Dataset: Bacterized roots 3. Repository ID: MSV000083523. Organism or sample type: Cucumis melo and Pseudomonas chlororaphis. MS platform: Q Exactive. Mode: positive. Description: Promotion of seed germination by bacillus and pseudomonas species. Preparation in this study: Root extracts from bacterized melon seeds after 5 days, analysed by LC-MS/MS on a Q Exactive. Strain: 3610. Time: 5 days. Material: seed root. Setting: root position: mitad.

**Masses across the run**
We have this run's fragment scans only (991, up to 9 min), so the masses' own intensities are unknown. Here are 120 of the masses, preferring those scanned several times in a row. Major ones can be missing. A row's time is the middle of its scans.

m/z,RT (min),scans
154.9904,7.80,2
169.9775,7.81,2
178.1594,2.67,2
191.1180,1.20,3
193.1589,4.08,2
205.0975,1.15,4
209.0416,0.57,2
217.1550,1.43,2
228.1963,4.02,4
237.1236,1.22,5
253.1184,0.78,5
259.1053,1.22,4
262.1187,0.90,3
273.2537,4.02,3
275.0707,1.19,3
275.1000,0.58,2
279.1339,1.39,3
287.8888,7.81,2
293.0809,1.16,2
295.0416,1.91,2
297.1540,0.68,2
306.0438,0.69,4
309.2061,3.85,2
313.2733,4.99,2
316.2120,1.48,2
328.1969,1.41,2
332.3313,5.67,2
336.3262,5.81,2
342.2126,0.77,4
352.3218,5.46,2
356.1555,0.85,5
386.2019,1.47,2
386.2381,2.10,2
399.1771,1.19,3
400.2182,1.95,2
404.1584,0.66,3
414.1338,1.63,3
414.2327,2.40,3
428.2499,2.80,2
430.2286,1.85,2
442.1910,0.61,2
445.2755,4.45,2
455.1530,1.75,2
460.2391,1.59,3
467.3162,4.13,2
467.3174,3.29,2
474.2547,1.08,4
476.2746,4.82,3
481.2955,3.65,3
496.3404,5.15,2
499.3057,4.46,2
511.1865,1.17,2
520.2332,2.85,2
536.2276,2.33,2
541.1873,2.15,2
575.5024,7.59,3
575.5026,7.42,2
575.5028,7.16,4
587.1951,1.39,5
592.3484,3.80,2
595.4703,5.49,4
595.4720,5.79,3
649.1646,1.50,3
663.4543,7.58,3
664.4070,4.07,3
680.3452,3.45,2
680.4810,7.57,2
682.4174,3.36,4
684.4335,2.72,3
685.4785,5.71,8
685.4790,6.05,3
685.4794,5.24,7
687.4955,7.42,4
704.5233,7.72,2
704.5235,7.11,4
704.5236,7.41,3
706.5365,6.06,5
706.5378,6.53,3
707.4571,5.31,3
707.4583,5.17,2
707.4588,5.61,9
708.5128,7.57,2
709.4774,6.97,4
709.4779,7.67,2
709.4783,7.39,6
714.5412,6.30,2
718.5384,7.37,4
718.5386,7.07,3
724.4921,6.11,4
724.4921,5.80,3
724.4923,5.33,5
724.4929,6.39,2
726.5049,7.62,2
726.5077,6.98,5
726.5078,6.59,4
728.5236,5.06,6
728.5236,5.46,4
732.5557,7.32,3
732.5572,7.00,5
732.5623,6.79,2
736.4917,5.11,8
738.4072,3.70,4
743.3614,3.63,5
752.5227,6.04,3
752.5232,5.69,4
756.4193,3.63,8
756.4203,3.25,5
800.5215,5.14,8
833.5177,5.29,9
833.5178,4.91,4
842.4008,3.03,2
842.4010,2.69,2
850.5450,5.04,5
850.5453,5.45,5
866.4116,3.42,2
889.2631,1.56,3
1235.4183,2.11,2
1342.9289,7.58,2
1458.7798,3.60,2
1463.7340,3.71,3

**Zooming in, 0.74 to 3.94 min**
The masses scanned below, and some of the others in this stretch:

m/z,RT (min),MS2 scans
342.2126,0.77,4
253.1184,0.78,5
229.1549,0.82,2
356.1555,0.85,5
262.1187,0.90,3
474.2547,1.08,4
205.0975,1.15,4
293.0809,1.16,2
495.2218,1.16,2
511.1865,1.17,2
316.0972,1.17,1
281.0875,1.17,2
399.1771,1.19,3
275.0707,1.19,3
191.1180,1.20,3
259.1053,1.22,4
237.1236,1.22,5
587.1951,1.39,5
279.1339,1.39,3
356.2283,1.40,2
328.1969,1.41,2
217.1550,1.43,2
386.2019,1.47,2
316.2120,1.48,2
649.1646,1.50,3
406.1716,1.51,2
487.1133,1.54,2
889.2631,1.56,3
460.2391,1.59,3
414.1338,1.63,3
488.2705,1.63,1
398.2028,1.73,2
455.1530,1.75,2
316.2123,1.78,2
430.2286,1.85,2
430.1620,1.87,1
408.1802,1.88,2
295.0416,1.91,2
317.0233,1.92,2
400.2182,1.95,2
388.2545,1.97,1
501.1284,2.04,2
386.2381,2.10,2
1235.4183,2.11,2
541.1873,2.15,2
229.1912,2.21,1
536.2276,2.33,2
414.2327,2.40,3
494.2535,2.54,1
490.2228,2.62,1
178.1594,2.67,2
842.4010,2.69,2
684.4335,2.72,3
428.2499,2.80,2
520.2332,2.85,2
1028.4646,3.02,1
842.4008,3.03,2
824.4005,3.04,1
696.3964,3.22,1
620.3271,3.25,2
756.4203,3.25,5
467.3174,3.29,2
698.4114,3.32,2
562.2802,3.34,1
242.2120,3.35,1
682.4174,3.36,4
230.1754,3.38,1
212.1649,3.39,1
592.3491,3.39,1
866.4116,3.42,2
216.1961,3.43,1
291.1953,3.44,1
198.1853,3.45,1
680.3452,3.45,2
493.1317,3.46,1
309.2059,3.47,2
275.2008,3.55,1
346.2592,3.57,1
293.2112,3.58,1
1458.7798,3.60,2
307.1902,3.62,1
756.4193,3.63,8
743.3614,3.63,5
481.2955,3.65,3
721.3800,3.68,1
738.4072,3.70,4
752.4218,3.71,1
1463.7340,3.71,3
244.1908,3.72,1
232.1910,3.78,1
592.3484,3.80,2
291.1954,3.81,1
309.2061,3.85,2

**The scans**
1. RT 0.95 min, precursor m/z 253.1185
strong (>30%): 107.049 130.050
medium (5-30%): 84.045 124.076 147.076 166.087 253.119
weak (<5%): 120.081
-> Tentatively NC(CCC(=O)NCc1ccccc1O)C(=O)O or a related isomer (C12H16N2O4, [M+H]+).
Peak assignments:
- 84.045: C4H6NO+
- 107.049: C7H7O+
- 120.081: C8H10N+
- 124.076: C7H10NO+
- 130.050: C5H8NO3+
- 147.076: C5H11N2O3+
- 166.087: C9H12NO2+
- 253.119: precursor

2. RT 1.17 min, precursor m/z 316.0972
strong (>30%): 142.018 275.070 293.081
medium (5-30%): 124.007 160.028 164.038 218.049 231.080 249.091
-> Probably not a sample metabolite as such: calcium adduct ion, CaC16H20O4+.

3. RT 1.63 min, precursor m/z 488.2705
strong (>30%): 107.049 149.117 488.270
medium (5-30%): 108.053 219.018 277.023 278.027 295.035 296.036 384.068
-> Ion formula C20H42NO12+; adduct and structure open.

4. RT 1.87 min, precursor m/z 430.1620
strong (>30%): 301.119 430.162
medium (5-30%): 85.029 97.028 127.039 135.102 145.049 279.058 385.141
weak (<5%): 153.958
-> Tentatively CCCCCC(O)SCC(NC(=O)CCC(N)C(=O)O)C(=O)NCC(=O)O or a related isomer (C16H29N3O7S, [M+Na]+). Likely class: Carboxylic acids and derivatives.
Peak assignments:
- 85.029: C4H5O2+
- 97.028: C5H5O2+
- 127.039: C6H7O3+
- 135.102: C6H15O3+
- 145.049: C6H9O4+
- 153.958: C3HNNaO3S+
- 301.119: C11H22N2NaO4S+
- 385.141: C15H26N2NaO6S+
- 430.162: precursor

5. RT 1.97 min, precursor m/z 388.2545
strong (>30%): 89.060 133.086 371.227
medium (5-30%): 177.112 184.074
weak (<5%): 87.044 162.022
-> Likely Octaethylene glycol, OCCOCCOCCOCCOCCOCCOCCOCCO (C16H34O9, [M+NH4]+).
Structure candidates for C16H34O9 [M+NH4]+, most likely first:
- Octaethylene glycol, OCCOCCOCCOCCOCCOCCOCCOCCO (0.89)
- other (0.11)
Peak assignments:
- 87.044: C4H7O2+
- 89.060: C4H9O2+ (piece *CCOCCO)
- 133.086: C6H13O3+ (piece *CCOCCOCCO)
- 177.112: C8H17O4+ (piece *CCOCCOCCOCCO)
- 371.227: C16H35O9+

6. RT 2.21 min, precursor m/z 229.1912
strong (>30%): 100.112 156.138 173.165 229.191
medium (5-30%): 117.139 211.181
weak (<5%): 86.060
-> Likely N-[6-(propanoylamino)hexyl]propanamide, CCC(=O)NCCCCCCNC(=O)CC (C12H24N2O2, [M+H]+). Likely class: Carboxylic acids and derivatives.
Structure candidates for C12H24N2O2 [M+H]+, most likely first:
- N-[6-(propanoylamino)hexyl]propanamide, CCC(=O)NCCCCCCNC(=O)CC (0.74)
- other (0.26)
Peak assignments:
- 86.060: C4H8NO+ (piece *CNC(=O)CC)
- 100.112: C6H14N+
- 117.139: C6H17N2+
- 156.138: C9H18NO+ (piece *CCCCCCNC(=O)CC)
- 173.165: C9H21N2O+ (piece *NCCCCCCNC(=O)CC)
- 211.181: C12H23N2O+
- 229.191: precursor

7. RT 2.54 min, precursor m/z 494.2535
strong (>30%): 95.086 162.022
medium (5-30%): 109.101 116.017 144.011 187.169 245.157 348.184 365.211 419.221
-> Mass differences fit C2H5NO2 to 419.221, C5H7NO3 to 365.211. Fragments with one fitting formula: 109.101 C8H13+, 95.086 C7H11+.

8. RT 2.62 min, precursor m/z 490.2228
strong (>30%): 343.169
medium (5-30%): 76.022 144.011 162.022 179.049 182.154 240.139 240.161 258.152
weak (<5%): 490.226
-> Ranked ion formulas (unconfirmed): C21H36N3O8S+, score 0.14; C24H37NNaO6S+, score 0.09.

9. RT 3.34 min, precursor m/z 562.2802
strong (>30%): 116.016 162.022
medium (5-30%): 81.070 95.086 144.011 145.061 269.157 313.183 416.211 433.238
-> Likely formula C25H43N3O9S ([M+H]+, ion C25H44N3O9S+). Likely class: Carboxylic acids and derivatives.
Peak assignments:
- 81.070: C6H9+
- 95.086: C7H11+
- 116.016: C4H6NOS+
- 144.011: C5H6NO2S+
- 145.061: C5H9N2O3+
- 162.022: C5H8NO3S+
- 269.157: C15H25O2S+
- 313.183: C17H29O3S+
- 416.211: C20H34NO6S+
- 433.238: C20H37N2O6S+

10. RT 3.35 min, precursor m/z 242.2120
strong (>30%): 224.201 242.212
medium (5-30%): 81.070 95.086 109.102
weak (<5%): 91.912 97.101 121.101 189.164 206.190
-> Ion formula C14H28NO2+; adduct and structure open.
Peak assignments:
- 81.070: C6H9+
- 95.086: C7H11+
- 97.101: C7H13+
- 109.102: C8H13+
- 121.101: C9H13+
- 189.164: C14H21+
- 206.190: C14H24N+
- 224.201: C14H26NO+
- 242.212: precursor

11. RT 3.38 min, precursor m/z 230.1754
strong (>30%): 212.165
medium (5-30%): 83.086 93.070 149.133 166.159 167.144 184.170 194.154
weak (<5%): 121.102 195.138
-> Likely formula C12H23NO3 ([M+H]+, ion C12H24NO3+).
Structure candidates for C12H23NO3 [M+H]+, most likely first:
- 12-amino-12-oxododecanoic acid, NC(=O)CCCCCCCCCCC(=O)O (in silico) (0.21)
- other (0.79)
Peak assignments:
- 83.086: C6H11+
- 93.070: C7H9+
- 121.102: C9H13+
- 149.133: C11H17+
- 166.159: C11H20N+
- 167.144: C11H19O+
- 184.170: C11H22NO+
- 194.154: C12H20NO+
- 195.138: C12H19O2+
- 212.165: C12H22NO2+

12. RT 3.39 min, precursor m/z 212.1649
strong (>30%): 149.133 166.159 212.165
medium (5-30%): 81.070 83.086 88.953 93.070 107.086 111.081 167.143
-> Comes out with scan 11, and together they fit one molecule, C12H23NO3, as [M+H]+ there and [M+H-H2O]+ here. So this ion is probably C12H22NO2+.
Structure candidates, most likely first:
- azacyclotridecane-2,13-dione, O=C1CCCCCCCCCCC(=O)N1 as [M+H]+ (0.16)
- 12-amino-12-oxododecanoic acid, NC(=O)CCCCCCCCCCC(=O)O as [M+H-H2O]+ (in silico) (0.09)
- other (0.75)
Peak assignments:
- 81.070: C6H9+
- 83.086: C6H11+
- 93.070: C7H9+
- 107.086: C8H11+
- 111.081: C7H11O+
- 149.133: C11H17+
- 166.159: C11H20N+
- 167.143: C11H19O+
- 212.165: precursor

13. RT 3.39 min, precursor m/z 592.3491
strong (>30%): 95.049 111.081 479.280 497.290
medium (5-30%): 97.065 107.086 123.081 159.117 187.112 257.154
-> Likely formula C32H46O9 ([M+NH4]+, ion C32H50NO9+).
Structure candidates for C32H46O9 [M+NH4]+, most likely first:
- Cucurbitacin A, CC(=O)OC(C)(C)C=CC(=O)C(C)(O)C1C(O)CC2(C)C3CC=C4C(CC(O)C(=O)C4(C)C)C3(CO)C(=O)CC12C (0.43)
- CC(=O)OC(C)(C)C=CC(=O)C(C)(O)C1C(O)CC2(C)C3C(O)C=C4C(CC(=O)C(O)C4(C)C)C3(C)C(=O)CC12C (0.19)
- CC(=O)OC(C)(C)C(O)CC(=O)C(C)(O)C1C(O)CC2(C)C3CC=C4C(C=C(O)C(=O)C4(C)C)C3(C)C(=O)CC12C (0.05)
- other (0.33)
Peak assignments:
- 95.049: C6H7O+
- 97.065: C6H9O+
- 107.086: C8H11+
- 111.081: C7H11O+
- 123.081: C8H11O+
- 159.117: C12H15+
- 187.112: C13H15O+
- 257.154: C17H21O2+
- 479.280: C30H39O5+
- 497.290: C30H41O6+

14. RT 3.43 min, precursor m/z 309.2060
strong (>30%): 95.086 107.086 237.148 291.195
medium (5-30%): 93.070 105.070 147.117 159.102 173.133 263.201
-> Ion formula C18H29O4+; adduct and structure open.
Peak assignments:
- 93.070: C7H9+
- 95.086: C7H11+
- 105.070: C8H9+
- 107.086: C8H11+
- 147.117: C11H15+
- 159.102: C8H15O3+
- 173.133: C13H17+
- 237.148: C14H21O3+
- 263.201: C17H27O2+
- 291.195: C18H27O3+

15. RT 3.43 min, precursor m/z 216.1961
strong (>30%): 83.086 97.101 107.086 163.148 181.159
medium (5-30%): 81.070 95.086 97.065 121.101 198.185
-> Ion formula C12H26NO2+; adduct and structure open.
Peak assignments:
- 81.070: C6H9+
- 83.086: C6H11+
- 95.086: C7H11+
- 97.065: C6H9O+
- 97.101: C7H13+
- 107.086: C8H11+
- 121.101: C9H13+
- 163.148: C12H19+
- 181.159: C12H21O+
- 198.185: C12H24NO+

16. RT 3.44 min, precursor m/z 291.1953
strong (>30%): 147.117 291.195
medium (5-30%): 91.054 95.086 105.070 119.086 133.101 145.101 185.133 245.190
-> Ion formula C18H27O3+; adduct and structure open.
Peak assignments:
- 91.054: C7H7+
- 95.086: C7H11+
- 105.070: C8H9+
- 119.086: C9H11+
- 133.101: C10H13+
- 145.101: C11H13+
- 147.117: C11H15+
- 185.133: C14H17+
- 245.190: C17H25O+
- 291.195: precursor

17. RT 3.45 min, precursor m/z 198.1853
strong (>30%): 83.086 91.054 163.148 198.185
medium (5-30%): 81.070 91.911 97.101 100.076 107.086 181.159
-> Ion formula C12H24NO+; adduct and structure open.
Peak assignments:
- 81.070: C6H9+
- 83.086: C6H11+
- 91.054: C7H7+
- 97.101: C7H13+
- 100.076: C5H10NO+
- 107.086: C8H11+
- 163.148: C12H19+
- 181.159: C12H21O+
- 198.185: precursor

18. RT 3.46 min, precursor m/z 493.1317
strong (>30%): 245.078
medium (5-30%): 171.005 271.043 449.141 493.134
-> Likely formula C21H26O12 ([M+Na]+, ion C21H26NaO12+).
Structure candidates for C21H26O12 [M+Na]+, most likely first:
- CCCCOC(=O)c1ccccc1C(=O)OC1OC(COC(=O)CC(=O)O)C(O)C(O)C1O (in silico) (0.14)
- other (0.86)
Peak assignments:
- 245.078: C12H14NaO4+
- 271.043: C9H12NaO8+
- 449.141: C20H26NaO10+
- 493.134: precursor

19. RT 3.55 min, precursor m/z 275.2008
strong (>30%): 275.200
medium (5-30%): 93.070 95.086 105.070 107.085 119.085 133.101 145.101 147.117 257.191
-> Ion formula C18H27O2+; adduct and structure open. Likely class: Fatty Acyls.
Peak assignments:
- 93.070: C7H9+
- 95.086: C7H11+
- 105.070: C8H9+
- 107.085: C8H11+
- 119.085: C9H11+
- 133.101: C10H13+
- 145.101: C11H13+
- 147.117: C11H15+
- 257.191: C18H25O+
- 275.200: precursor

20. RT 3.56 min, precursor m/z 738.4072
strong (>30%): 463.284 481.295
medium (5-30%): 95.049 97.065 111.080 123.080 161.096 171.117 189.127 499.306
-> C38H56O13, [M+NH4]+: Cucurbitacin B 2-O-beta-D-glucoside or an isomer (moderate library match). CC(=O)OC(C)(C)C=CC(=O)C(C)(O)C1C(O)CC2(C)C3CC=C4C(CC(OC5OC(CO)C(O)C(O)C5O)C(=O)C4(C)C)C3(C)C(=O)CC12C.
Peak assignments:
- 95.049: C6H7O+
- 97.065: C6H9O+
- 111.080: C7H11O+
- 123.080: C8H11O+
- 161.096: C11H13O+
- 171.117: C13H15+
- 189.127: C13H17O+
- 481.295: C30H41O5+

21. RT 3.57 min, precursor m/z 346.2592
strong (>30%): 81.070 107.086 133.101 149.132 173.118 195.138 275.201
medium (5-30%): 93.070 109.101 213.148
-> Likely formula C18H32O5 ([M+NH4]+, ion C18H36NO5+).
Peak assignments:
- 81.070: C6H9+
- 93.070: C7H9+
- 107.086: C8H11+
- 109.101: C8H13+
- 133.101: C10H13+
- 149.132: C11H17+
- 173.118: C9H17O3+
- 213.148: C12H21O3+
- 275.201: C18H27O2+

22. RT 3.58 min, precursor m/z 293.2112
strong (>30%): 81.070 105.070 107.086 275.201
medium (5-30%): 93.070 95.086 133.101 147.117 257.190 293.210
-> Elutes with scan 21, and the two masses fit one molecule, C18H32O5, as [M+NH4]+ there and [M+H-2H2O]+ here. The ion is then C18H29O3+.
Peak assignments:
- 81.070: C6H9+
- 93.070: C7H9+
- 95.086: C7H11+
- 105.070: C8H9+
- 107.086: C8H11+
- 133.101: C10H13+
- 147.117: C11H15+
- 257.190: C18H25O+
- 275.201: C18H27O2+
- 293.210: precursor

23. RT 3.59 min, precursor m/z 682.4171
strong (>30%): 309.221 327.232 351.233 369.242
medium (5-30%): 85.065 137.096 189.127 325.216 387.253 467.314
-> Likely formula C36H56O11 ([M+NH4]+, ion C36H60NO11+).
Peak assignments:
- 85.065: C5H9O+
- 137.096: C9H13O+
- 189.127: C13H17O+
- 309.221: C22H29O+
- 325.216: C22H29O2+
- 327.232: C22H31O2+
- 351.233: C24H31O2+
- 369.242: C24H33O3+
- 387.253: C24H35O4+

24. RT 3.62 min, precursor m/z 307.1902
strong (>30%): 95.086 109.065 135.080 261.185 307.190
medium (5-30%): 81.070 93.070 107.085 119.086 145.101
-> Ion formula C18H27O4+; adduct and structure open.
Peak assignments:
- 81.070: C6H9+
- 93.070: C7H9+
- 95.086: C7H11+
- 107.085: C8H11+
- 109.065: C7H9O+
- 119.086: C9H11+
- 135.080: C9H11O+
- 145.101: C11H13+
- 261.185: C17H25O2+
- 307.190: precursor

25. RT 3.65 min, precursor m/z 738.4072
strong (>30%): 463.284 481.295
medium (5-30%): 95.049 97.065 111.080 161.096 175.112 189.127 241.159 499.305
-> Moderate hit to Cucurbitacin B 2-O-beta-D-glucoside, CC(=O)OC(C)(C)C=CC(=O)C(C)(O)C1C(O)CC2(C)C3CC=C4C(CC(OC5OC(CO)C(O)C(O)C5O)C(=O)C4(C)C)C3(C)C(=O)CC12C; C38H56O13 as [M+NH4]+. The formula is firmer than the structure.
Peak assignments:
- 95.049: C6H7O+
- 97.065: C6H9O+
- 111.080: C7H11O+
- 161.096: C11H13O+
- 175.112: C12H15O+
- 189.127: C13H17O+
- 241.159: C17H21O+
- 481.295: C30H41O5+

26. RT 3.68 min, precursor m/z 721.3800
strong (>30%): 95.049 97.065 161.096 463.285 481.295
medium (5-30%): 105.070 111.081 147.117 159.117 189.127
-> Comes out with scan 20, and the two masses fit one molecule, C38H56O13, as [M+NH4]+ there and [M+H]+ here. C38H56O13, seen as [M+H]+. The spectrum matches Cucurbitacin B 2-O-beta-D-glucoside, CC(=O)OC(C)(C)C=CC(=O)C(C)(O)C1C(O)CC2(C)C3CC=C4C(CC(OC5OC(CO)C(O)C(O)C5O)C(=O)C4(C)C)C3(C)C(=O)CC12C (MSI level 2). No standard was run, so an isomer is possible.
Peak assignments:
- 95.049: C6H7O+
- 97.065: C6H9O+
- 105.070: C8H9+
- 111.081: C7H11O+
- 147.117: C11H15+
- 159.117: C12H15+
- 161.096: C11H13O+
- 189.127: C13H17O+
- 463.285: C30H39O4+
- 481.295: C30H41O5+

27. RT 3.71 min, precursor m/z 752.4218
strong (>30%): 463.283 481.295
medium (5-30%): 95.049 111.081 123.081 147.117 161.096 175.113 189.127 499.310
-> Likely formula C39H58O13 ([M+NH4]+, ion C39H62NO13+).
Peak assignments:
- 95.049: C6H7O+
- 111.081: C7H11O+
- 123.081: C8H11O+
- 147.117: C11H15+
- 161.096: C11H13O+
- 175.113: C12H15O+
- 189.127: C13H17O+
- 481.295: C30H41O5+
- 499.310: C23H47O11+

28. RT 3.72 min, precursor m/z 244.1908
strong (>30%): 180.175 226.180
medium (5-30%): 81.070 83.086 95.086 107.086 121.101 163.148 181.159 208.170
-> Likely formula C13H25NO3 ([M+H]+, ion C13H26NO3+).
Structure candidates for C13H25NO3 [M+H]+, most likely first:
- 13-amino-13-oxotridecanoic acid, NC(=O)CCCCCCCCCCCC(=O)O (in silico) (0.21)
- other (0.79)
Peak assignments:
- 81.070: C6H9+
- 83.086: C6H11+
- 95.086: C7H11+
- 107.086: C8H11+
- 121.101: C9H13+
- 163.148: C12H19+
- 180.175: C12H22N+
- 181.159: C12H21O+
- 208.170: C13H22NO+
- 226.180: C13H24NO2+

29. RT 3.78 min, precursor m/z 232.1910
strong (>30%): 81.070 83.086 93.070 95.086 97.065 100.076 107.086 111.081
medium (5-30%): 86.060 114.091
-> Ion formula C12H26NO3+; adduct and structure open.
Peak assignments:
- 81.070: C6H9+
- 83.086: C6H11+
- 86.060: C4H8NO+
- 93.070: C7H9+
- 95.086: C7H11+
- 97.065: C6H9O+
- 100.076: C5H10NO+
- 107.086: C8H11+
- 111.081: C7H11O+
- 114.091: C6H12NO+

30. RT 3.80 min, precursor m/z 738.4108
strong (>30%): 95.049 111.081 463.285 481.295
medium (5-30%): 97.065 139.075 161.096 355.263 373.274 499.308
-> Comes out with scan 26, and together they fit one molecule, C38H56O13, as [M+H]+ there and [M+NH4]+ here. Level 3: C38H56O13 | [M+NH4]+ | Cucurbitacin B 2-O-beta-D-glucoside or isomer | C(C)(C)(C=CC(=O)C(C)(O)C1C(O)CC2(C)C3CC=C4C(CC(OC5OC(CO)C(O)C(O)C5O)C(=O)C4(C)C)C3(C)C(=O)CC12C)OC(C)=O.
Peak assignments:
- 95.049: C6H7O+
- 97.065: C6H9O+
- 111.081: C7H11O+
- 139.075: C8H11O2+
- 161.096: C11H13O+
- 481.295: C30H41O5+

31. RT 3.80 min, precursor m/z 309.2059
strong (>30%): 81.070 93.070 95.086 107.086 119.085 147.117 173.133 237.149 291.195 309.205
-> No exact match. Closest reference: FA 18:2;O3 ([M+H-2H2O]+ 293.2111), shifted by +15.9949 (+O). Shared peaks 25, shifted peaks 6. That gives C18H29O4+. The scaffold is a hypothesis.
Peak assignments:
- 81.070: C6H9+
- 93.070: C7H9+
- 95.086: C7H11+
- 107.086: C8H11+
- 119.085: C9H11+
- 147.117: C11H15+
- 173.133: C13H17+
- 291.195: C18H27O3+
- 309.205: precursor

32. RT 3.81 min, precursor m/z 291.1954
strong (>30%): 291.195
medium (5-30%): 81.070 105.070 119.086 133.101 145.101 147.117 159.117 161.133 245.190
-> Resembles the [M+H]+ spectrum of 2-[(2R,8S,8aR)-8,8a-dimethyl-2,3,5,6,7,8-hexahydro-1H-naphthalen-2-yl]prop-2-enoic acid (C=C(C(=O)O)C1CC=C2CCCC(C)C2(C)C1, m/z 235.1693); the precursor differs by +C3H4O. (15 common, 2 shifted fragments) Likely C18H26O3, observed as [M+H]+. The link is tentative.
Peak assignments:
- 81.070: C6H9+
- 105.070: C8H9+
- 119.086: C9H11+
- 133.101: C10H13+
- 145.101: C11H13+
- 147.117: C11H15+
- 159.117: C12H15+
- 161.133: C12H17+
- 245.190: C17H25O+
- 291.195: precursor

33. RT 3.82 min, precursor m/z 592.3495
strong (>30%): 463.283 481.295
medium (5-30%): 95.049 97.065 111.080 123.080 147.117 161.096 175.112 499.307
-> Likely formula C32H46O9 ([M+NH4]+, ion C32H50NO9+).
Structure candidates for C32H46O9 [M+NH4]+, most likely first:
- Cucurbitacin A, CC(=O)OC(C)(C)C=CC(=O)C(C)(O)C1C(O)CC2(C)C3CC=C4C(CC(O)C(=O)C4(C)C)C3(CO)C(=O)CC12C (0.06)
- CC(C)(C=CC(=O)C(C)(O)C1C(O)CC2(C)C3CC=C4C(CC(O)C(=O)C4(C)C)C3(C)C(=O)CC12C)OC(=O)CO (in silico) (0.04)
- other (0.90)
Peak assignments:
- 95.049: C6H7O+
- 97.065: C6H9O+
- 111.080: C7H11O+
- 123.080: C8H11O+
- 147.117: C11H15+
- 161.096: C11H13O+
- 175.112: C12H15O+
- 463.283: C30H39O4+
- 481.295: C30H41O5+
- 499.307: C30H43O6+

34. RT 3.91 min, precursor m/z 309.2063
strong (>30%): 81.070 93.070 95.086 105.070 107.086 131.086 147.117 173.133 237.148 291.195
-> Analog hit: FA 18:2;O3 | [M+H-2H2O]+ | delta +15.9949 | +O. 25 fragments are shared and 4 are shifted. That gives C18H29O4+. The link is tentative.
Peak assignments:
- 81.070: C6H9+
- 93.070: C7H9+
- 95.086: C7H11+
- 105.070: C8H9+
- 107.086: C8H11+
- 131.086: C10H11+
- 147.117: C11H15+
- 173.133: C13H17+
- 291.195: C18H27O3+

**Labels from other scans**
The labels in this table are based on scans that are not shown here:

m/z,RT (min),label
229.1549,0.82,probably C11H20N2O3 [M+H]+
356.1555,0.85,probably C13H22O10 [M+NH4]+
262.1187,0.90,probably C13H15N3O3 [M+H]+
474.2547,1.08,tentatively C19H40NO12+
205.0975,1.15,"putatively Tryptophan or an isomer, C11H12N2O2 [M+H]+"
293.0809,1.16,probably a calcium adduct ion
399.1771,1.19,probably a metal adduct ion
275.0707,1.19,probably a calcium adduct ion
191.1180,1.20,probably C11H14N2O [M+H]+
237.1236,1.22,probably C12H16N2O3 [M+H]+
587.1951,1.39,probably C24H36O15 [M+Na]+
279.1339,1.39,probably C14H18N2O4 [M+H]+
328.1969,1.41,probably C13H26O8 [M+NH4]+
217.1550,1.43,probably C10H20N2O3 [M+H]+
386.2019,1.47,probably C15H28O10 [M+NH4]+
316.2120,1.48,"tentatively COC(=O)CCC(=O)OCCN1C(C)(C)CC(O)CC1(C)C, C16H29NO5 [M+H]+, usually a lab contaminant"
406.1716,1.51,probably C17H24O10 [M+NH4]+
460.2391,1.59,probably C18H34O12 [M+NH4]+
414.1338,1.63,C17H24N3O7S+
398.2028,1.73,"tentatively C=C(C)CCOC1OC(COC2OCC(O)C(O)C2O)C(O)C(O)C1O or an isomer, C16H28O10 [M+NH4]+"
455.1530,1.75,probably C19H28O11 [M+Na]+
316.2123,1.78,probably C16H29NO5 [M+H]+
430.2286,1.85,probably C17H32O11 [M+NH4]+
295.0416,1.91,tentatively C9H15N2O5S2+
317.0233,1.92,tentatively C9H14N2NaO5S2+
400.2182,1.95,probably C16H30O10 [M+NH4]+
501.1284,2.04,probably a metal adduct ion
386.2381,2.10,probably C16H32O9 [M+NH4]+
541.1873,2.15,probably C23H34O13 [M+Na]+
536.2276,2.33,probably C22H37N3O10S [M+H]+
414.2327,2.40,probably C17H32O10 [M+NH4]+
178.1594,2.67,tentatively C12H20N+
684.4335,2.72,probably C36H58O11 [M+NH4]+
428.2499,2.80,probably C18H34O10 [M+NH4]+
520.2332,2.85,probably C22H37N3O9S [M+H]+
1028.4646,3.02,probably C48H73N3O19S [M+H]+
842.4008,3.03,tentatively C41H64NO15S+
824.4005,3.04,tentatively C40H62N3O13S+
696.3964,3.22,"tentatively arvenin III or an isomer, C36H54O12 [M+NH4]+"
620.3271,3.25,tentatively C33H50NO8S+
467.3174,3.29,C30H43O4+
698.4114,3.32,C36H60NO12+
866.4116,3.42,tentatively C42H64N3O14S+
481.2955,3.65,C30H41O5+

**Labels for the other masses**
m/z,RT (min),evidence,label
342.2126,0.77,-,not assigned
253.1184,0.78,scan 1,"tentatively NC(CCC(=O)NCc1ccccc1O)C(=O)O or an isomer, C12H16N2O4 [M+H]+"
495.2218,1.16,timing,probably [2M+Na]+ of the molecule that gives 237.1236 (C12H16N2O3)
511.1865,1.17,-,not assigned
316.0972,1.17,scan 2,probably a calcium adduct ion
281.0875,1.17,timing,probably [M+2Na-H]+ of the molecule that gives 237.1236 (C12H16N2O3)
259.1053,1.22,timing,probably [M+Na]+ of the molecule that gives 237.1236 (C12H16N2O3)
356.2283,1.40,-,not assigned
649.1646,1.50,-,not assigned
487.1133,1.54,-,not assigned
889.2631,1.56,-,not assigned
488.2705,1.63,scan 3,probably C20H42NO12+
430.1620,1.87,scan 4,"tentatively CCCCCC(O)SCC(NC(=O)CCC(N)C(=O)O)C(=O)NCC(=O)O or an isomer, C16H29N3O7S [M+Na]+"
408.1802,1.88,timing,probably [M+H]+ of the molecule that gives 430.1620 (C16H29N3O7S)
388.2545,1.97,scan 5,"likely Octaethylene glycol, C16H34O9 [M+NH4]+, usually a lab contaminant"
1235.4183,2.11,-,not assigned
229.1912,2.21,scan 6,"likely N-[6-(propanoylamino)hexyl]propanamide, C12H24N2O2 [M+H]+"
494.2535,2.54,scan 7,not assigned
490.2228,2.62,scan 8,not assigned
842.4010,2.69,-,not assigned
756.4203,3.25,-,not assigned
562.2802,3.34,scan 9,probably C25H43N3O9S [M+H]+
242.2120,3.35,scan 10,C14H28NO2+
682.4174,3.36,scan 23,probably C36H56O11 [M+NH4]+
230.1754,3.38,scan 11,probably C12H23NO3 [M+H]+
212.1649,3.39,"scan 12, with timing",probably [M+H-H2O]+ of the molecule that gives 230.1754 (C12H23NO3)
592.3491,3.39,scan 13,probably C32H46O9 [M+NH4]+
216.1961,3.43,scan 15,C12H26NO2+
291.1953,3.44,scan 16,C18H27O3+
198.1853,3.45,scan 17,C12H24NO+
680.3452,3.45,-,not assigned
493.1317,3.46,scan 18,probably C21H26O12 [M+Na]+
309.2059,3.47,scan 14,C18H29O4+
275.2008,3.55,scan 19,C18H27O2+
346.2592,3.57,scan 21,probably C18H32O5 [M+NH4]+
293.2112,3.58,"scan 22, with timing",probably [M+H-2H2O]+ of the molecule that gives 346.2592 (C18H32O5)
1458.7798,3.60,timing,probably [2M+NH4]+ of the molecule that gives 721.3800 (putatively Cucurbitacin B 2-O-beta-D-glucoside or an isomer)
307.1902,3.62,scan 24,C18H27O4+
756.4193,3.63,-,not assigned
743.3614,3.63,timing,probably [M+Na]+ of the molecule that gives 721.3800 (putatively Cucurbitacin B 2-O-beta-D-glucoside or an isomer)
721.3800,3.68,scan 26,"putatively Cucurbitacin B 2-O-beta-D-glucoside or an isomer, C38H56O13 [M+H]+"
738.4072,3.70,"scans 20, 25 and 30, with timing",probably [M+NH4]+ of the molecule that gives 721.3800 (putatively Cucurbitacin B 2-O-beta-D-glucoside or an isomer)
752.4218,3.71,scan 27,probably C39H58O13 [M+NH4]+
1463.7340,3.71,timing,probably [2M+Na]+ of the molecule that gives 721.3800 (putatively Cucurbitacin B 2-O-beta-D-glucoside or an isomer)
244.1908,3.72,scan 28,probably C13H25NO3 [M+H]+
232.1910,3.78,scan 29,C12H26NO3+
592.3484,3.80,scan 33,probably C32H46O9 [M+NH4]+
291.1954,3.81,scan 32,probably C18H26O3 [M+H]+
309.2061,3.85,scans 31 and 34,C18H29O4+

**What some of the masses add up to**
- At 1.22 min, 4 masses probably come from one molecule, C12H16N2O3: 237.1236 [M+H]+, 259.1053 [M+Na]+, 281.0875 [M+2Na-H]+ and 495.2218 [2M+Na]+.
- At 1.87 min, 2 masses probably come from one molecule, tentatively CCCCCC(O)SCC(NC(=O)CCC(N)C(=O)O)C(=O)NCC(=O)O or an isomer (C16H29N3O7S): 430.1620 [M+Na]+ and 408.1802 [M+H]+.
- At 3.38 min, 2 masses probably come from one molecule, C12H23NO3: 230.1754 [M+H]+ and 212.1649 [M+H-H2O]+.
- At 3.57 min, 2 masses probably come from one molecule, C18H32O5: 346.2592 [M+NH4]+ and 293.2112 [M+H-2H2O]+.
- At 3.68 min, 5 masses probably come from one molecule, putatively Cucurbitacin B 2-O-beta-D-glucoside or an isomer (C38H56O13): 721.3800 [M+H]+, 743.3614 [M+Na]+, 738.4072 [M+NH4]+, 1463.7340 [2M+Na]+ and 1458.7798 [2M+NH4]+.